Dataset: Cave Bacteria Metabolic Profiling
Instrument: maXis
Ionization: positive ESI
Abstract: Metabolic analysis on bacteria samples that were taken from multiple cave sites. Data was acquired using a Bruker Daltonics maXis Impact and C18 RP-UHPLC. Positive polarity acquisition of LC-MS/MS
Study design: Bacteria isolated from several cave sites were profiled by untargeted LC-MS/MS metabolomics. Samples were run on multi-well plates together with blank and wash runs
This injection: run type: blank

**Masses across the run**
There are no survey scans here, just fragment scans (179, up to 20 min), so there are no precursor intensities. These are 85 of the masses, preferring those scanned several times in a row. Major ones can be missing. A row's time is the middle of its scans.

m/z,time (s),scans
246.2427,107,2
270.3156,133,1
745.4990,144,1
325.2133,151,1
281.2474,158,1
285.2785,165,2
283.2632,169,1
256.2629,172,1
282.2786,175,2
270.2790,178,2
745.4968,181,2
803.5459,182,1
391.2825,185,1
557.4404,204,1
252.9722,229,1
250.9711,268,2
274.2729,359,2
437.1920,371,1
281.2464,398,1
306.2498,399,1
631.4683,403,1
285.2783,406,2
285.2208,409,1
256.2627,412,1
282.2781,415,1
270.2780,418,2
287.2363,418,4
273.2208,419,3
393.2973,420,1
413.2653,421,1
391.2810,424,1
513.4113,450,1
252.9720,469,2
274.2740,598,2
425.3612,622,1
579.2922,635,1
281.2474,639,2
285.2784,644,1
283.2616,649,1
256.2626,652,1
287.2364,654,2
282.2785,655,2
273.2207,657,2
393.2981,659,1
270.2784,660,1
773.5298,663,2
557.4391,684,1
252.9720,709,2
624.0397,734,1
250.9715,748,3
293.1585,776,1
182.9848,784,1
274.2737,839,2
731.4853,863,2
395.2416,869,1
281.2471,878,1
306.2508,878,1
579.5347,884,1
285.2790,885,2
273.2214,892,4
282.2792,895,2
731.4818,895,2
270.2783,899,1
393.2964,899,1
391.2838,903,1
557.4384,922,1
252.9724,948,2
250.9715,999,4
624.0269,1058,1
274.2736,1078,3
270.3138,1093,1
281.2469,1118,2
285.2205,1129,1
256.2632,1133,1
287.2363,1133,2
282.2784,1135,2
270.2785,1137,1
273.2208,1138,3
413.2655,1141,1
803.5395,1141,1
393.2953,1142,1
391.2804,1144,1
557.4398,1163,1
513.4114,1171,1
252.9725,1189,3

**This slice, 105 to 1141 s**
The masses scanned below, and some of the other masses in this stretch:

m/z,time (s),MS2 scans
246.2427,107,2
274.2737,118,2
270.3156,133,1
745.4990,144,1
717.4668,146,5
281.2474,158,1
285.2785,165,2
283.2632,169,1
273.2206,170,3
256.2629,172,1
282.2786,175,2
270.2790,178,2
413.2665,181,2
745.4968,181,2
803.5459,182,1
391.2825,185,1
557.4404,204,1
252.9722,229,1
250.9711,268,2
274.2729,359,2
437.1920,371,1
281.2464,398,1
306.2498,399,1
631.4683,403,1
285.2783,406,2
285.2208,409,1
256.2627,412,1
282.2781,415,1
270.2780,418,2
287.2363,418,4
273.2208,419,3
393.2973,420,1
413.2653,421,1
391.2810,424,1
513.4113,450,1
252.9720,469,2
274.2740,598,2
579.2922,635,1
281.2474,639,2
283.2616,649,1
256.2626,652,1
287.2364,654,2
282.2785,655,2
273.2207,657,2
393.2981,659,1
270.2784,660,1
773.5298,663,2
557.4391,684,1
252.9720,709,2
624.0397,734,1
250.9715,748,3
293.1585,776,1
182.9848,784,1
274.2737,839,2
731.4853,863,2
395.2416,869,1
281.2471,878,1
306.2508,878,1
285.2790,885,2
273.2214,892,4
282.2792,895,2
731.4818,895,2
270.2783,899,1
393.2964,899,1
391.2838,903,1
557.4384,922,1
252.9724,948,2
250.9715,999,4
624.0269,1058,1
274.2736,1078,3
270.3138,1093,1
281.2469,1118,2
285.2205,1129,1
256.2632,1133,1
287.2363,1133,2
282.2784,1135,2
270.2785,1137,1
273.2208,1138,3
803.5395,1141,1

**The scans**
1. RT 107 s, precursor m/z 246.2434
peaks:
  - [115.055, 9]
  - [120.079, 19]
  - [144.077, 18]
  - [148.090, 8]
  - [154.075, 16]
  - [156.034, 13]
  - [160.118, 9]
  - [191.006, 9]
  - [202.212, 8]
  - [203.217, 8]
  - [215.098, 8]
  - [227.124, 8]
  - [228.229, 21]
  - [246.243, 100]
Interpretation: Ion formula probably C14H32NO2+. This scan alone may not settle the call.

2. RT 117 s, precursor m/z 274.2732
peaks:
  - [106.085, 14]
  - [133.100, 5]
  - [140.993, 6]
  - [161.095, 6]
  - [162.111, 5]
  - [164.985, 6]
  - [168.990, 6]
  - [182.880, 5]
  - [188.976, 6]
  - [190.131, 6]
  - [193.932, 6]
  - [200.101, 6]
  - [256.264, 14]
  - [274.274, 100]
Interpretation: Ion formula probably C16H36NO2+.

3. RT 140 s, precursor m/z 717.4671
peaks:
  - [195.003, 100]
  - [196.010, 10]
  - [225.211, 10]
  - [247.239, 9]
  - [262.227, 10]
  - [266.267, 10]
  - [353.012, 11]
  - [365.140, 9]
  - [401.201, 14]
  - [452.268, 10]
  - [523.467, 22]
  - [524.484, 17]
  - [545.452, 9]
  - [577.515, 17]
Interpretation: Ion formula probably C36H71NaO10P+.
Fragment ions:
  195.003 C3H9NaO6P+

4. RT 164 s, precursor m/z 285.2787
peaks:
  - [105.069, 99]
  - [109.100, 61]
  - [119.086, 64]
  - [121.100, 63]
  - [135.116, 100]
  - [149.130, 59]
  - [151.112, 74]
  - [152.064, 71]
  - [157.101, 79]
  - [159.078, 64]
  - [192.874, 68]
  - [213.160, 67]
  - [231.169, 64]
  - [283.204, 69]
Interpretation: Ion formula probably C18H37O2+. Much of the strong signal is not assigned to this ion.

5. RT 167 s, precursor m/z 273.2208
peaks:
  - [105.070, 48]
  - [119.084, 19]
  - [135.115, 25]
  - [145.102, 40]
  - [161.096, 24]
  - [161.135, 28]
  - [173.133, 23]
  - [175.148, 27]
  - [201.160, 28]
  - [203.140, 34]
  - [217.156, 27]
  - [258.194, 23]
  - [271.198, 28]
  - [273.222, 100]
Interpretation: Composition C19H29O+; not identified further. Much of the strong signal is not assigned to this ion.

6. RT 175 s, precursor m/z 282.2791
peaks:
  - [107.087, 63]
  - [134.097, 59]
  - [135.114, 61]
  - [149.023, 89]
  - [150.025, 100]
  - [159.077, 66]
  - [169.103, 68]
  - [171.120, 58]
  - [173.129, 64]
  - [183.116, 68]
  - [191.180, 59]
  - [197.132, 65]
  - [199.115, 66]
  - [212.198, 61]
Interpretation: Ion formula probably C18H36NO+. This scan alone may not settle the call. Much of the strong signal is not assigned to this ion.

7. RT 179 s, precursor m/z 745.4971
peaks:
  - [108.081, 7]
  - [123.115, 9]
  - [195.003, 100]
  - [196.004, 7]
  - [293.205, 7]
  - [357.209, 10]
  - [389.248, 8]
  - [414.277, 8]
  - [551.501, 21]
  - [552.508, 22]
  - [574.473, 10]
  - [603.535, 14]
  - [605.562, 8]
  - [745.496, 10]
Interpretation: Ion formula probably C38H75NaO10P+.
Fragment ions:
  745.496 C38H75NaO10P+ (precursor)
  603.535 C37H72NaO4+
  195.003 C3H9NaO6P+

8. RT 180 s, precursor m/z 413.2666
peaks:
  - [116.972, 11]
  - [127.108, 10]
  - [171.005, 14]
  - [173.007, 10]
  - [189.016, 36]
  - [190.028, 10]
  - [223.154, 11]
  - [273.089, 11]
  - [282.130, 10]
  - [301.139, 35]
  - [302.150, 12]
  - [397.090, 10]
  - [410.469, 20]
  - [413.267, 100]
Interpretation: Ion formula probably C24H38NaO4+.

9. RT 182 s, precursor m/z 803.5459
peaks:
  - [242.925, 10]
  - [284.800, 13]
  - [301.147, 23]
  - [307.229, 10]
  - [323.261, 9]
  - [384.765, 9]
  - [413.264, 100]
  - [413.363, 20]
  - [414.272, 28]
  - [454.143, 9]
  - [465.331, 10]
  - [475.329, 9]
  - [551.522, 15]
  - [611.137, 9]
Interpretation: Ion formula probably C48H76NaO8+. This scan alone may not settle the call.
Fragment ions:
  465.331 C29H46NaO3+
  413.363 C25H49O4+
  323.261 C20H35O3+
  307.229 C19H31O3+
  301.147 C18H21O4+

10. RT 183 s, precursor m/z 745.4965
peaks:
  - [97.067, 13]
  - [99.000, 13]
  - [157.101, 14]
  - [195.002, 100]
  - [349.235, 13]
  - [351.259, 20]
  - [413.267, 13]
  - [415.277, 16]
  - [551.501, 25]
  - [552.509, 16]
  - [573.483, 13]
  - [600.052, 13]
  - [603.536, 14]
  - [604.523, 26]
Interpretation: Ion formula probably C38H75NaO10P+.
Fragment ions:
  603.536 C37H72NaO4+
  413.267 C19H42O7P+
  195.002 C3H9NaO6P+
  157.101 C12H13+

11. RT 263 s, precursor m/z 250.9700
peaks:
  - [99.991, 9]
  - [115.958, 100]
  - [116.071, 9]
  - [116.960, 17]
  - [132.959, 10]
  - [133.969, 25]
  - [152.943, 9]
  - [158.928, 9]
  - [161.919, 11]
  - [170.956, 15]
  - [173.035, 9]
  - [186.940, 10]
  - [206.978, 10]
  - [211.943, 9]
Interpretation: Unknown.

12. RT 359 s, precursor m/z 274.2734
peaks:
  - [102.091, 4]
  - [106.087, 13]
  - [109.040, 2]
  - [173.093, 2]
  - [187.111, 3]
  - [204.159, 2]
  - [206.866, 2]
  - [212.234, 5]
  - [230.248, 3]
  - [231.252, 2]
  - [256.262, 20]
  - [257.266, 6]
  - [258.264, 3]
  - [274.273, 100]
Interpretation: Ion C16H36NO2+, likely [M+H]+ of C16H35NO2; structure open.
Candidates, with the chance of each:
  19% Palmitic acid, CCCCCCCCCCCCCCCC(=O)O as [M+NH4]+
  6% Lauryldiethanolamine, CCCCCCCCCCCCN(CCO)CCO as [M+H]+
  75% something else
Fragment ions:
  274.273 C16H36NO2+ (precursor)
  256.262 C16H34NO+ (H2O lost)
  230.248 C14H32NO+ (C2H4O lost)
  106.087 C4H12NO2+
  102.091 C5H12NO+

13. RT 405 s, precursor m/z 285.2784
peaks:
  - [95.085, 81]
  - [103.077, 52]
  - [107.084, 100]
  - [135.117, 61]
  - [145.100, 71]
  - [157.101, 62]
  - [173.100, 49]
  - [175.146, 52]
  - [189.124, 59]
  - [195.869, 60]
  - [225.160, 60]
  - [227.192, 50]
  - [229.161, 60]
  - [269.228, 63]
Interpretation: Ion formula probably C18H37O2+. This scan alone may not settle the call. Much of the strong signal is not assigned to this ion.

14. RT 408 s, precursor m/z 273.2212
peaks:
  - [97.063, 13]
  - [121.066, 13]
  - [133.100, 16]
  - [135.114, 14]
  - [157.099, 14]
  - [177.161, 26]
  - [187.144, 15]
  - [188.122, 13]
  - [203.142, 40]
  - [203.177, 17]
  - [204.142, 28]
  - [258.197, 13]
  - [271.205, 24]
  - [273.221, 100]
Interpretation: Ion formula probably C19H29O+.

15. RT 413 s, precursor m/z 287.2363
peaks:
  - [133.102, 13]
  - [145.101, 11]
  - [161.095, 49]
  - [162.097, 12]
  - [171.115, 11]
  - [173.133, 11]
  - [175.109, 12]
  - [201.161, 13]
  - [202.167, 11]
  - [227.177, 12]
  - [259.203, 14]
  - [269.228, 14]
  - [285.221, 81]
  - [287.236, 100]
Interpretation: Composition C20H31O+; not identified further.
Fragment ions:
  287.236 C20H31O+ (precursor)
  269.228 C20H29+ (H2O lost)
  227.177 C17H23+ (C3H8O lost)
  173.133 C13H17+
  171.115 C13H15+
  161.095 C11H13O+
  145.101 C11H13+
  133.102 C10H13+

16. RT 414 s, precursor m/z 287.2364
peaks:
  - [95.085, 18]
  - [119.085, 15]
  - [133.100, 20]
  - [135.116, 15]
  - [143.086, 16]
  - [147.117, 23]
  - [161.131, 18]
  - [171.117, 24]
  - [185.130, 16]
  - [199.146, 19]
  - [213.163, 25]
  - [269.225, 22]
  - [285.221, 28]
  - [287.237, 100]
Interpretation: Composition C20H31O+; not identified further.
Fragment ions:
  287.237 C20H31O+ (precursor)
  269.225 C20H29+ (H2O lost)
  213.163 C16H21+ (C4H10O lost)
  185.130 C14H17+
  171.117 C13H15+
  161.131 C12H17+
  147.117 C11H15+
  143.086 C11H11+
  135.116 C10H15+
  133.100 C10H13+
  119.085 C9H11+
  95.085 C7H11+

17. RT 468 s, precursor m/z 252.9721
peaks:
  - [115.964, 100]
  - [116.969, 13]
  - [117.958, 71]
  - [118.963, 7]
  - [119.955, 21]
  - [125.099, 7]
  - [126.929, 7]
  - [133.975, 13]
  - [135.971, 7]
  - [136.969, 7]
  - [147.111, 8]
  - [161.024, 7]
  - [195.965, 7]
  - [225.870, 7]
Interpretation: Candidate ion formulas, none certain: C9H5N2O3S2+, score 0.09.

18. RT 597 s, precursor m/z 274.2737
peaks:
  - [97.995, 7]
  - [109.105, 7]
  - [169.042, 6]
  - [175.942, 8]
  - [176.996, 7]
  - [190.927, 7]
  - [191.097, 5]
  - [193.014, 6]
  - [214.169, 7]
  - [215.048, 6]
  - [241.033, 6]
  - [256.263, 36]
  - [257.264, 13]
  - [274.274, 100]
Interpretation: Ion formula probably C16H36NO2+.

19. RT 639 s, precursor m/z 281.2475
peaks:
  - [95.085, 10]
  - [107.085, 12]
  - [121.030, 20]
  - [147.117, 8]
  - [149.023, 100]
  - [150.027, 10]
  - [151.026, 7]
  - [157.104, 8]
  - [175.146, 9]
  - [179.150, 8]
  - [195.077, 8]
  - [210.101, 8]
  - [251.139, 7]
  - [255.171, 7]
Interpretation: Ion formula probably C18H33O2+. Much of the strong signal is not assigned to this ion.

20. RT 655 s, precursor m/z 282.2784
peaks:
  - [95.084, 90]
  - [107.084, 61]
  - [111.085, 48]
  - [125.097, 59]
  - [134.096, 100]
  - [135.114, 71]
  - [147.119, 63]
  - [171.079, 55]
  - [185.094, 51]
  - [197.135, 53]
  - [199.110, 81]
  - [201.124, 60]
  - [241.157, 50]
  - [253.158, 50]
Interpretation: Ion formula probably C18H36NO+. Much of the strong signal is not assigned to this ion.

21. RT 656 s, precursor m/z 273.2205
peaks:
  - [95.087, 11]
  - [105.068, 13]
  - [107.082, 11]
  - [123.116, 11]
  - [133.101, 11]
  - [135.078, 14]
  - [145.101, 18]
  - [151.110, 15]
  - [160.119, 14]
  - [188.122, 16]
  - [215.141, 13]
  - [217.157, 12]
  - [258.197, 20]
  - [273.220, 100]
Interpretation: Ion formula probably C19H29O+.

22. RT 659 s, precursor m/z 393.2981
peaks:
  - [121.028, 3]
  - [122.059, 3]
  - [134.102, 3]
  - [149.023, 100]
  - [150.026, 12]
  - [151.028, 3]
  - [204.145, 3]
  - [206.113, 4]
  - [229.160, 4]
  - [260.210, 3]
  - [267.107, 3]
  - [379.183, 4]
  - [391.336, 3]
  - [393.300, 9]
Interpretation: Ion formula probably C22H42NaO4+. This scan alone may not settle the call.

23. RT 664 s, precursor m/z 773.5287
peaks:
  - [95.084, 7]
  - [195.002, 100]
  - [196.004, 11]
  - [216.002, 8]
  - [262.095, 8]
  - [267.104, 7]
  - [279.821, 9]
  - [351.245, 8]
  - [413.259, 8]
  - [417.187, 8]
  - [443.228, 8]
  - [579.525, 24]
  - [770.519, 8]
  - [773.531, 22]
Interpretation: Ion C40H79NaO10P+, likely [M+Na]+ of C40H79O10P; structure open.
Fragment ions:
  773.531 C40H79NaO10P+ (precursor)
  267.104 C17H15O3+
  195.002 C3H9NaO6P+

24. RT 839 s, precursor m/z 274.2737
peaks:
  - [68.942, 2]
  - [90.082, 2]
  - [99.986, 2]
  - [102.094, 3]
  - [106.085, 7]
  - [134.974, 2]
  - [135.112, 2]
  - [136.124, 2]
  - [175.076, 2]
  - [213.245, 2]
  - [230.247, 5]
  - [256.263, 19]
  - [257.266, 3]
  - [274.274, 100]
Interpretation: Ion formula probably C16H36NO2+.
Candidates for C16H32O2 [M+NH4]+, with the chance of each:
  10% Palmitic acid, CCCCCCCCCCCCCCCC(=O)O
  90% something else
Fragment ions:
  274.274 C16H36NO2+ (precursor)
  256.263 C16H34NO+ (H2O lost)
  230.247 C14H32NO+ (C2H4O lost)
  106.085 C4H12NO2+

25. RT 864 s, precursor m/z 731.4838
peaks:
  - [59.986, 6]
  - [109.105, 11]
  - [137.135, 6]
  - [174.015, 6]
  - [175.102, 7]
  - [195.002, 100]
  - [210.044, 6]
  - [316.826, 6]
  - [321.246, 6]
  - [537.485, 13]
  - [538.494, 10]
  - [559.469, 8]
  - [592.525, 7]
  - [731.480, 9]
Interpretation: Ion formula probably C37H73NaO10P+.
Fragment ions:
  731.480 C37H73NaO10P+ (precursor)
  321.246 C20H33O3+
  195.002 C3H9NaO6P+

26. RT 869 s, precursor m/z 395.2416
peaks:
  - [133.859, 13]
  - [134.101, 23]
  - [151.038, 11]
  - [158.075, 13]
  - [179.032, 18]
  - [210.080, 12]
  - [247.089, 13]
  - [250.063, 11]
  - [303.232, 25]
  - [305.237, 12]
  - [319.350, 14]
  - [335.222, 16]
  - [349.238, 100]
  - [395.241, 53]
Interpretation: Mass differences fit CH2O2 to 349.238, C2H4O2 to 335.222.

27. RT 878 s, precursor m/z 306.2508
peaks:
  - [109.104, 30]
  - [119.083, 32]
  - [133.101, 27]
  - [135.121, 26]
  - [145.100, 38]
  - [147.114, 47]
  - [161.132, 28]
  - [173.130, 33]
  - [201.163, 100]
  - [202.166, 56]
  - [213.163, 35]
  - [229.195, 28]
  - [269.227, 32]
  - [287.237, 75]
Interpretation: Ion formula probably C20H33O2+. The selected precursor is its M+1 isotope peak.

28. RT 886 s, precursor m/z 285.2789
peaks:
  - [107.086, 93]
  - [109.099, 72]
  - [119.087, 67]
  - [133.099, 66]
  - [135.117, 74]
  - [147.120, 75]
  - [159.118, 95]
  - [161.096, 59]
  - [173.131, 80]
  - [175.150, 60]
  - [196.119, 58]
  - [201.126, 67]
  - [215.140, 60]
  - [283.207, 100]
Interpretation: Ion formula probably C18H37O2+. This scan alone may not settle the call. Much of the strong signal is not assigned to this ion.

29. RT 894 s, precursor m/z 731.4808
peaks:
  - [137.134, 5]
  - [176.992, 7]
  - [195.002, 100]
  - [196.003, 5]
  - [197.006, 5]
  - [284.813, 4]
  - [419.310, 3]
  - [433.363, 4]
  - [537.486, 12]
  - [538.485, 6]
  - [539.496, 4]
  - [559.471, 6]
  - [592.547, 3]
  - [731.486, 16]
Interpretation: Ion formula probably C37H73NaO10P+.
Fragment ions:
  731.486 C37H73NaO10P+ (precursor)
  195.002 C3H9NaO6P+
  176.992 C3H7NaO5P+
  137.134 C10H17+

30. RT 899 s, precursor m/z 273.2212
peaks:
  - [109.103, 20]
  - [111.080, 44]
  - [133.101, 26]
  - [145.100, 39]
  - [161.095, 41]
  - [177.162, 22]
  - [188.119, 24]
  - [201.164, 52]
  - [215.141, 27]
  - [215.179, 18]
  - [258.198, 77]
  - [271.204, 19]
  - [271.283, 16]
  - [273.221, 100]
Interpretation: Ion formula probably C19H29O+.
Fragment ions:
  273.221 C19H29O+ (precursor)
  215.179 C16H23+ (C3H6O lost)
  215.141 C15H19O+ (C4H10 lost)
  201.164 C15H21+ (C4H8O lost)
  177.162 C13H21+ (C6H8O lost)
  161.095 C11H13O+
  145.100 C11H13+
  133.101 C10H13+
  111.080 C7H11O+
  109.103 C8H13+

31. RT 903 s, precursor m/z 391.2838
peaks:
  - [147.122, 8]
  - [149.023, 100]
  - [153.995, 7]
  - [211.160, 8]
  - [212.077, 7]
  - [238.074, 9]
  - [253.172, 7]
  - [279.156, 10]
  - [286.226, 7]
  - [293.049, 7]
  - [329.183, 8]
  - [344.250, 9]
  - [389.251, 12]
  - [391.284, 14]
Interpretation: Ion formula probably C24H39O4+.
Candidates for C24H38O4 [M+H]+, with the chance of each:
  5% 2-O-octan-3-yl 1-O-octyl benzene-1,2-dicarboxylate, CCCCCCCCOC(=O)c1ccccc1C(=O)OC(CC)CCCCC
  5% Di-n-2-propylpentylphthalate, CCCC(CCC)COC(=O)c1ccccc1C(=O)OCC(CCC)CCC
  3% dioctan-4-yl benzene-1,2-dicarboxylate, CCCCC(CCC)OC(=O)c1ccccc1C(=O)OC(CCC)CCCC
  87% something else
Fragment ions:
  391.284 C24H39O4+ (precursor)
  149.023 C8H5O3+

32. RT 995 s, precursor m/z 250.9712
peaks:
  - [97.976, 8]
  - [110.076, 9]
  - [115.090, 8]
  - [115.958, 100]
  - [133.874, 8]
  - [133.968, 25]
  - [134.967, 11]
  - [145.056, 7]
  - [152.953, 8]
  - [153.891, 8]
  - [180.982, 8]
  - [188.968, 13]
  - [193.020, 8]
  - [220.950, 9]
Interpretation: Candidate ion formulas, none certain: C7H8ClN2O2S2+, score 0.19.

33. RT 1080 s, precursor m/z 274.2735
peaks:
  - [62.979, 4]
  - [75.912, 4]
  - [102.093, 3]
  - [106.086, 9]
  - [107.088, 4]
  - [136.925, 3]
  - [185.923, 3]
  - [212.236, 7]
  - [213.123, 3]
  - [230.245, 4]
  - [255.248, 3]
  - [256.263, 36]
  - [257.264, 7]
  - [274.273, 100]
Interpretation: Ion formula probably C16H36NO2+.
Fragment ions:
  274.273 C16H36NO2+ (precursor)
  256.263 C16H34NO+ (H2O lost)
  212.236 C14H30N+ (C2H6O2 lost)
  106.086 C4H12NO2+
  102.093 C5H12NO+

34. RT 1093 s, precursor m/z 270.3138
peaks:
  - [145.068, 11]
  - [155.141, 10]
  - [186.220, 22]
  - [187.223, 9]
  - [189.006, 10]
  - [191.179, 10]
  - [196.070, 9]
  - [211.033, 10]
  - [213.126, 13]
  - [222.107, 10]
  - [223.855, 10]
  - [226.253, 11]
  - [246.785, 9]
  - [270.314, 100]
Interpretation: Ion formula probably C18H40N+.

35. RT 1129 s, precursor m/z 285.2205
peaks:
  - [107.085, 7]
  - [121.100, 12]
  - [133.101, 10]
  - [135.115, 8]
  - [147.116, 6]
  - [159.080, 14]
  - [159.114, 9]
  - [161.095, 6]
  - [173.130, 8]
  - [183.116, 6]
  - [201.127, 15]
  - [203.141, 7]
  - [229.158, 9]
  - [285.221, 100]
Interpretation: Ion formula probably C20H29O+.
Candidates for C20H28O [M+H]+, with the chance of each:
  13% 3,4-didehydro retinol, CC(C=CC1=C(C)C=CCC1(C)C)=CC=CC(C)=CCO
  87% something else
Fragment ions:
  285.221 C20H29O+ (precursor)
  229.158 C16H21O+ (C4H8 lost)
  203.141 C14H19O+ (C6H10 lost)
  201.127 C14H17O+ (C6H12 lost)
  183.116 C14H15+
  161.095 C11H13O+
  159.080 C11H11O+
  147.116 C11H15+
  133.101 C10H13+
  121.100 C9H13+
  107.085 C8H11+

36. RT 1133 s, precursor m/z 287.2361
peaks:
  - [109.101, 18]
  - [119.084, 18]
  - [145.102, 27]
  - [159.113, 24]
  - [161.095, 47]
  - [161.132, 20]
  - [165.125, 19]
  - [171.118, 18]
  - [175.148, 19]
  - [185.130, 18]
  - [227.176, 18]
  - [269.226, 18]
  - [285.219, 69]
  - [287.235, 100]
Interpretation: Composition C20H31O+; not identified further.
Fragment ions:
  287.235 C20H31O+ (precursor)
  269.226 C20H29+ (H2O lost)
  175.148 C13H19+
  171.118 C13H15+
  161.132 C12H17+
  161.095 C11H13O+
  145.102 C11H13+
  119.084 C9H11+
  109.101 C8H13+

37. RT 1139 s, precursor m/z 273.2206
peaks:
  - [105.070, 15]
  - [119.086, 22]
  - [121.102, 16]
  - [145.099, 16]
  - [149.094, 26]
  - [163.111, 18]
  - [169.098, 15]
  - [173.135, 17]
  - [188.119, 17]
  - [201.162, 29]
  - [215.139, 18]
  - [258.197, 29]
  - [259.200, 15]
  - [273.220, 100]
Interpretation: Composition C19H29O+; not identified further.

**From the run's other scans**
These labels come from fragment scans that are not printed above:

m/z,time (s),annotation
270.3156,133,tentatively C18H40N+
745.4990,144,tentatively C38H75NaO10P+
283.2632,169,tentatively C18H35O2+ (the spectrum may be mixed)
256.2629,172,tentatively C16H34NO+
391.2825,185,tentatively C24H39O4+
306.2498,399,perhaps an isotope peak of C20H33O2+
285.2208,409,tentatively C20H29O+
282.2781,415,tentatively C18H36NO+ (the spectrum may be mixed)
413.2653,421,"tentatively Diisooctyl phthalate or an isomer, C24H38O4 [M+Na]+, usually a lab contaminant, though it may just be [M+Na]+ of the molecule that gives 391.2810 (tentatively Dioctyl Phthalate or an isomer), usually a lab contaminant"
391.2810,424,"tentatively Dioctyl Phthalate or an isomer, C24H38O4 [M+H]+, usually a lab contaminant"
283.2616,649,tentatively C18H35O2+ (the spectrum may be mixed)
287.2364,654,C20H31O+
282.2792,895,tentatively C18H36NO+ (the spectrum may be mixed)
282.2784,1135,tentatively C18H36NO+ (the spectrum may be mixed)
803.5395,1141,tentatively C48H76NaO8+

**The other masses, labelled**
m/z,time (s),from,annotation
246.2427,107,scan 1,tentatively C14H32NO2+
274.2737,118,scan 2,tentatively C16H36NO2+
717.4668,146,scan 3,tentatively C36H71NaO10P+
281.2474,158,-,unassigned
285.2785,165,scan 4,tentatively C18H37O2+ (the spectrum may be mixed)
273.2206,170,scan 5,probably C19H29O+ (the spectrum may be mixed)
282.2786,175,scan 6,tentatively C18H36NO+ (the spectrum may be mixed)
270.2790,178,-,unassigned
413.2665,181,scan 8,tentatively C24H38NaO4+
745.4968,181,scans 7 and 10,tentatively C38H75NaO10P+
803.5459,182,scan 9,tentatively C48H76NaO8+
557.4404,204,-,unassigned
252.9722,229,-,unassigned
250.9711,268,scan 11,unassigned
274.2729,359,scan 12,probably C16H35NO2 [M+H]+
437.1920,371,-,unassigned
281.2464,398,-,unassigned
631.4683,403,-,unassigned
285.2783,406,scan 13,tentatively C18H37O2+ (the spectrum may be mixed)
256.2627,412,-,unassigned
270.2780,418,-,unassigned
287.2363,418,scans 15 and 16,C20H31O+
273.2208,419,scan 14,tentatively C19H29O+
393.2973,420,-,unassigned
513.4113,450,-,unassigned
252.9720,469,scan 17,unassigned
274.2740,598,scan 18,tentatively C16H36NO2+
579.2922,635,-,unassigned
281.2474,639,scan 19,tentatively C18H33O2+ (the spectrum may be mixed)
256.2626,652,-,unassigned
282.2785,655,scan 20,tentatively C18H36NO+ (the spectrum may be mixed)
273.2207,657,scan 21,tentatively C19H29O+
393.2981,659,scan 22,tentatively C22H42NaO4+
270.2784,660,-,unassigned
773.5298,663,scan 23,probably C40H79O10P [M+Na]+
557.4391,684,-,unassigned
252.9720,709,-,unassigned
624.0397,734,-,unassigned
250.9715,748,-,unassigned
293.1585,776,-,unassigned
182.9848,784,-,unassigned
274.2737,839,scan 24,tentatively C16H36NO2+
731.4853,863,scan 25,tentatively C37H73NaO10P+
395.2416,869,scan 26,unassigned
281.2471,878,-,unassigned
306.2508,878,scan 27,perhaps an isotope peak of C20H33O2+
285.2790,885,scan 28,tentatively C18H37O2+ (the spectrum may be mixed)
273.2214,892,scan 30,tentatively C19H29O+
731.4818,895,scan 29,tentatively C37H73NaO10P+
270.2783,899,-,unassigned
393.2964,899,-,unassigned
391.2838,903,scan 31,tentatively C24H39O4+
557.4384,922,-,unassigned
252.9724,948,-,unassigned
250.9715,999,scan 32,unassigned
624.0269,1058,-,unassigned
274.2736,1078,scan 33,tentatively C16H36NO2+
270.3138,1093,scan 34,tentatively C18H40N+
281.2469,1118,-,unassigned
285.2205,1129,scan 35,tentatively C20H29O+
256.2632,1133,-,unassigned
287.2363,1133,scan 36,C20H31O+
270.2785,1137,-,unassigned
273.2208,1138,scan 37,probably C19H29O+